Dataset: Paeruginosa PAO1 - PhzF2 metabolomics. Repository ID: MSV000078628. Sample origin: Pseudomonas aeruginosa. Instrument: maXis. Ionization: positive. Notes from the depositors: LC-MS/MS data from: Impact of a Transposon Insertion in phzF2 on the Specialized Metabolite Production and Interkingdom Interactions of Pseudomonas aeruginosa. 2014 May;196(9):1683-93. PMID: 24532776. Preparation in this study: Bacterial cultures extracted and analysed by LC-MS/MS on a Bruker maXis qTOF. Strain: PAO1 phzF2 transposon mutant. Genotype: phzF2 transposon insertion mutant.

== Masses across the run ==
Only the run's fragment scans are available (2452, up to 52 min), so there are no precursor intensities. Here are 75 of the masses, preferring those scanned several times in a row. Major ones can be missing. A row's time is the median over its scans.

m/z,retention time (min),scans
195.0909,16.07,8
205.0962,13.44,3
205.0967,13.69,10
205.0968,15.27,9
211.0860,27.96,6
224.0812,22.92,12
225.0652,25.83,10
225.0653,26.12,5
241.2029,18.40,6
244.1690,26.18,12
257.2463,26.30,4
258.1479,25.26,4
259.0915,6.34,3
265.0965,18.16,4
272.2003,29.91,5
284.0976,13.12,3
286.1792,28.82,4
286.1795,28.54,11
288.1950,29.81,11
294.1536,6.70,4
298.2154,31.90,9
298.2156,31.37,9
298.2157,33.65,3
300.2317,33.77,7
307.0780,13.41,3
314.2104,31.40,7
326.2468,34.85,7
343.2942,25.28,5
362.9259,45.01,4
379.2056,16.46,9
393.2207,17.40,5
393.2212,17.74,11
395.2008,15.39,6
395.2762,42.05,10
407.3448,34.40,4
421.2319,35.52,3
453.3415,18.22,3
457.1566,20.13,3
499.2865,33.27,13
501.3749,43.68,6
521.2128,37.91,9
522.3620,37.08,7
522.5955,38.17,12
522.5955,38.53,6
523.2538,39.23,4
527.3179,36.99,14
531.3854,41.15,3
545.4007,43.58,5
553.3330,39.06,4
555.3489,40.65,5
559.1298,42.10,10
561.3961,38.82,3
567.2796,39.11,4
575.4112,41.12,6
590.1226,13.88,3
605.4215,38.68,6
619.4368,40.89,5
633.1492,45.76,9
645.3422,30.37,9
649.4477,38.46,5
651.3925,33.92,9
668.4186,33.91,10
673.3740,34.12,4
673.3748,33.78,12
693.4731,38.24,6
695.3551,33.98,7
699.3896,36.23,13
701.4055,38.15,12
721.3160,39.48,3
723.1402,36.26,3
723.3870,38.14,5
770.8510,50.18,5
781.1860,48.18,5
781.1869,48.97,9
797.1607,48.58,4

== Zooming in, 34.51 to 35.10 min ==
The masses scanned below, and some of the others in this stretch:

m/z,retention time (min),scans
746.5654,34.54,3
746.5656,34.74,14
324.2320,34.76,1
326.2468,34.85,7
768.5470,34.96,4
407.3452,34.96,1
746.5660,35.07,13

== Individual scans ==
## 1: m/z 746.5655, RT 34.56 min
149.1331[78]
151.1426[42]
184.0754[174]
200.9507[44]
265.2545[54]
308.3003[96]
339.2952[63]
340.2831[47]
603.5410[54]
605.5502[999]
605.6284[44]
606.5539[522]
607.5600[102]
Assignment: Low-mass fragments fit 149.1331 C11H17+. Ranked ion formulas (unconfirmed): C41H82NO6P2+, score 0.20.

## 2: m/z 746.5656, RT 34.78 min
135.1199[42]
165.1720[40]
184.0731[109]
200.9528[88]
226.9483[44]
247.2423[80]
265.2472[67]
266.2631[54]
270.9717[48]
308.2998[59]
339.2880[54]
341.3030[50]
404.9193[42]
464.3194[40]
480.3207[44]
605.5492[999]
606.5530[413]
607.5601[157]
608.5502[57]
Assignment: The ion is C41H81NO8P+. Class: Glycerophospholipids.
Assigned peaks: 605.5492 C39H73O4+; 341.3030 C21H41O3+; 339.2880 C21H39O3+; 247.2423 C18H31+; 184.0731 C5H15NO4P+

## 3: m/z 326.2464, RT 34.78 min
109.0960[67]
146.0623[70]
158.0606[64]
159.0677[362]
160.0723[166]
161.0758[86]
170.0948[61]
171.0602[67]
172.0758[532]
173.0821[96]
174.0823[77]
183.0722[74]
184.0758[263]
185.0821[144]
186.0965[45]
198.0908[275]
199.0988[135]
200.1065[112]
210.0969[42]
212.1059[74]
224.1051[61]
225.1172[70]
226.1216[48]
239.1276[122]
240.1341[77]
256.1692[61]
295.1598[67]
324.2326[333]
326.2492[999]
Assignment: Ranked ion formulas (unconfirmed): C15H37NO4P+, score 0.18.

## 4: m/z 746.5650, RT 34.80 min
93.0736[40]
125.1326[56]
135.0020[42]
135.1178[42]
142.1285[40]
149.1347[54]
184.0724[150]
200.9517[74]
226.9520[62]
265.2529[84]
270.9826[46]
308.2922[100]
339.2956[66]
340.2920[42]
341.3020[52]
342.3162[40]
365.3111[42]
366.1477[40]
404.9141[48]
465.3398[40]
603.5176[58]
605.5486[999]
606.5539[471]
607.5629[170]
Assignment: The ion is C41H81NO8P+. Class: Glycerophospholipids.
Assigned peaks: 605.5486 C39H73O4+; 342.3162 C24H40N+; 341.3020 C21H41O3+; 308.2922 C20H38NO+; 265.2529 C18H33O+; 184.0724 C5H15NO4P+; 135.1178 C10H15+; 125.1326 C9H17+

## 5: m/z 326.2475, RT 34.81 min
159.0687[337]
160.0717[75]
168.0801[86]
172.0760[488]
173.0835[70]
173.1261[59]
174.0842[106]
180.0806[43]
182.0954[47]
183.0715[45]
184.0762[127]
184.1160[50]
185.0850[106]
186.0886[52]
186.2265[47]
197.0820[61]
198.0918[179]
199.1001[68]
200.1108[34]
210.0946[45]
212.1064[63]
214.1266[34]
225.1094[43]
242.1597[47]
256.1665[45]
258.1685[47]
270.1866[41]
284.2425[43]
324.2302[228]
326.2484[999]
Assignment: C22H32NO+; most likely C22H31NO as [M+H]+. No structure assigned. Class: Quinolines and derivatives.
Assigned peaks: 326.2484 C22H32NO+ precursor; 270.1866 C18H24NO+ (loss of C4H8); 212.1064 C14H14NO+; 198.0918 C13H12NO+; 184.0762 C12H10NO+; 182.0954 C13H12N+; 172.0760 C11H10NO+; 168.0801 C12H10N+

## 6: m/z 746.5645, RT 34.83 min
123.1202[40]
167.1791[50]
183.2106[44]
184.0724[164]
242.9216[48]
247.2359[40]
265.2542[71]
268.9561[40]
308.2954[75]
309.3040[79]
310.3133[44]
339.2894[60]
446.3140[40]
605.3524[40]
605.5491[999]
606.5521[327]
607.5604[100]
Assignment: The ion is C41H81NO8P+. Class: Glycerophospholipids.
Assigned peaks: 605.5491 C39H73O4+; 339.2894 C21H39O3+; 310.3133 C20H40NO+; 308.2954 C20H38NO+; 265.2542 C18H33O+; 184.0724 C5H15NO4P+; 183.2106 C13H27+; 167.1791 C12H23+

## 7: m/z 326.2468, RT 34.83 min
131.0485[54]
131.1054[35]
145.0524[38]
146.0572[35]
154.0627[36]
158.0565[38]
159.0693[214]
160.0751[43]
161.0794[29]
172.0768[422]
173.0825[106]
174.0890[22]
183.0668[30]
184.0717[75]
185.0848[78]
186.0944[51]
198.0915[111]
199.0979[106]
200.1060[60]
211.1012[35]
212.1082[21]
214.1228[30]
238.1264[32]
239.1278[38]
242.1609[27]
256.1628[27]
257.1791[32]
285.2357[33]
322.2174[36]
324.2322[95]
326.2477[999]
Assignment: C22H32NO+; most likely C22H31NO as [M+H]+. No structure assigned. Class: Quinolines and derivatives.
Assigned peaks: 326.2477 C22H32NO+ precursor; 214.1228 C14H16NO+; 212.1082 C14H14NO+; 200.1060 C13H14NO+; 198.0915 C13H12NO+; 172.0768 C11H10NO+; 131.0485 C9H7O+

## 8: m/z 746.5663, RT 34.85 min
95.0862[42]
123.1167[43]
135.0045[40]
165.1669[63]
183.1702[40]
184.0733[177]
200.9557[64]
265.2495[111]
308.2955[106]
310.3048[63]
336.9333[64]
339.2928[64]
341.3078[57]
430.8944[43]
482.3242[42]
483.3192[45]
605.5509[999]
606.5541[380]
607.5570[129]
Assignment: The ion is C41H81NO8P+. Class: Glycerophospholipids.
Assigned peaks: 605.5509 C39H73O4+; 482.3242 C23H49NO7P+; 308.2955 C20H38NO+; 184.0733 C5H15NO4P+; 123.1167 C9H15+; 95.0862 C7H11+

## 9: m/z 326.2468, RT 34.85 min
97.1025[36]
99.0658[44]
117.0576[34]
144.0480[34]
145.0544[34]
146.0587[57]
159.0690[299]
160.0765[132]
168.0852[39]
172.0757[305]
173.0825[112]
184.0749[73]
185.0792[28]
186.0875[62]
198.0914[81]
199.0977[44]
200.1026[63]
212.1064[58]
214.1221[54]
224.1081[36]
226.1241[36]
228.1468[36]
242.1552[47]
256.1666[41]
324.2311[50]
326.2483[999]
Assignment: C22H32NO+; most likely C22H31NO as [M+H]+. No structure assigned. Class: Quinolines and derivatives.
Assigned peaks: 326.2483 C22H32NO+ precursor; 242.1552 C16H20NO+ (loss of C6H12); 226.1241 C15H16NO+; 214.1221 C14H16NO+; 212.1064 C14H14NO+; 198.0914 C13H12NO+; 184.0749 C12H10NO+; 172.0757 C11H10NO+; 160.0765 C10H10NO+; 146.0587 C9H8NO+; 97.1025 C7H13+

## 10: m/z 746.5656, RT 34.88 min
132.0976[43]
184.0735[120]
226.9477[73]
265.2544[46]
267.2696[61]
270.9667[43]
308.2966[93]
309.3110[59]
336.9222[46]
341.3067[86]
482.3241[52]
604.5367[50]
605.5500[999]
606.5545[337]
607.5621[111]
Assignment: The ion is C41H81NO8P+. Class: Glycerophospholipids.
Assigned peaks: 605.5500 C39H73O4+; 482.3241 C23H49NO7P+; 341.3067 C21H41O3+; 308.2966 C20H38NO+; 267.2696 C18H35O+; 265.2544 C18H33O+; 184.0735 C5H15NO4P+

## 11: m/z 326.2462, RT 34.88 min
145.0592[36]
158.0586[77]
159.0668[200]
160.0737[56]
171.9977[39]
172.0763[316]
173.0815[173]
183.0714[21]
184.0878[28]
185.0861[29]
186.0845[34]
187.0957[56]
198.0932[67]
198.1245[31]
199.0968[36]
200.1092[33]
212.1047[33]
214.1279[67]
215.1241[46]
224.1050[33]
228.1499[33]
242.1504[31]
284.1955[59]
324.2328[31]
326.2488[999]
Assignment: The ion is C22H32NO+. This scan alone may not settle the call.

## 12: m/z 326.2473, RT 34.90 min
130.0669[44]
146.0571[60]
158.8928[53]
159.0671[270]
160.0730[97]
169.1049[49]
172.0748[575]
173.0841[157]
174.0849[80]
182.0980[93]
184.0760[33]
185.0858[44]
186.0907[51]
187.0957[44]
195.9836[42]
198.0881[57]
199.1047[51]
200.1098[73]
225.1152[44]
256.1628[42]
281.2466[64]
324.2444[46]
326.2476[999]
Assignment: C22H32NO+; most likely C22H31NO as [M+H]+. No structure assigned. Class: Quinolines and derivatives. This scan alone may not settle the call.
Assigned peaks: 186.0907 C12H12NO+; 184.0760 C12H10NO+; 182.0980 C13H12N+; 172.0748 C11H10NO+

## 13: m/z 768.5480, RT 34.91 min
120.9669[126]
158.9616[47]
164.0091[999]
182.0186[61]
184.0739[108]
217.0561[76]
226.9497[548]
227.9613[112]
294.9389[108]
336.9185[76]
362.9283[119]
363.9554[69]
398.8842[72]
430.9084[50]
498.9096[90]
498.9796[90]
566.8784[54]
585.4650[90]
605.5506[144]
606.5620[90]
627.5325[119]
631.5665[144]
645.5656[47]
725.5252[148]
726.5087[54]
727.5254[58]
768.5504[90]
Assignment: The ion is C41H80NNaO8P+. Class: Glycerophospholipids. This ion alone may not settle the call.
Assigned peaks: 768.5504 C41H80NNaO8P+ precursor; 726.5087 C38H74NNaO8P+ (loss of C3H6); 631.5665 C39H76NaO4+; 627.5325 C39H72NaO4+; 182.0186 C2H10NNaO5P+; 164.0091 C2H8NNaO4P+

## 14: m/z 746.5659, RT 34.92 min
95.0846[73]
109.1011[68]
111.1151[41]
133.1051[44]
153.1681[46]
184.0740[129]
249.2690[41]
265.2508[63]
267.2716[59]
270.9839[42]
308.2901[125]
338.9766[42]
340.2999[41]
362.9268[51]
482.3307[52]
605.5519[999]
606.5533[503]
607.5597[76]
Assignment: The ion is C41H81NO8P+. Class: Glycerophospholipids.
Assigned peaks: 606.5533 C35H77NO4P+; 605.5519 C39H73O4+; 340.2999 C24H38N+; 265.2508 C18H33O+; 184.0740 C5H15NO4P+; 109.1011 C8H13+; 95.0846 C7H11+

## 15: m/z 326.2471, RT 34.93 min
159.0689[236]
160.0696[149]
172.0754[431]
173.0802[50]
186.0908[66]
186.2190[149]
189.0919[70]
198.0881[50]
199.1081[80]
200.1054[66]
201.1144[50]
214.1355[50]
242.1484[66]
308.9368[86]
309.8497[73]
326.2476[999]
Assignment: C22H32NO+; most likely C22H31NO as [M+H]+. No structure assigned. Class: Quinolines and derivatives. This scan alone may not settle the call.
Assigned peaks: 326.2476 C22H32NO+ precursor; 200.1054 C13H14NO+; 186.0908 C12H12NO+; 172.0754 C11H10NO+
Chance of each structure for C22H31NO [M+H]+: 0.25 2-[(E)-tridec-4-enyl]-1H-quinolin-4-one, CCCCCCCCC=CCCCc1cc(=O)c2ccccc2[nH]1; 0.75 something else

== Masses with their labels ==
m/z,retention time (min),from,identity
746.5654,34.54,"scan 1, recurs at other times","unassigned (perhaps background, or a peak's tail)"
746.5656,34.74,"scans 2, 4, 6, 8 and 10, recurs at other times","C41H81NO8P+ (perhaps background, or a peak's tail)"
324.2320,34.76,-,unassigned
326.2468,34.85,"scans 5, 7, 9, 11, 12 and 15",probably C22H31NO [M+H]+
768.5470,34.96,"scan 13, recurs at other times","probably C41H80NNaO8P+ (perhaps background, or a peak's tail)"
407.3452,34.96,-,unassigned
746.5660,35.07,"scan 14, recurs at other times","C41H81NO8P+ (perhaps background, or a peak's tail)"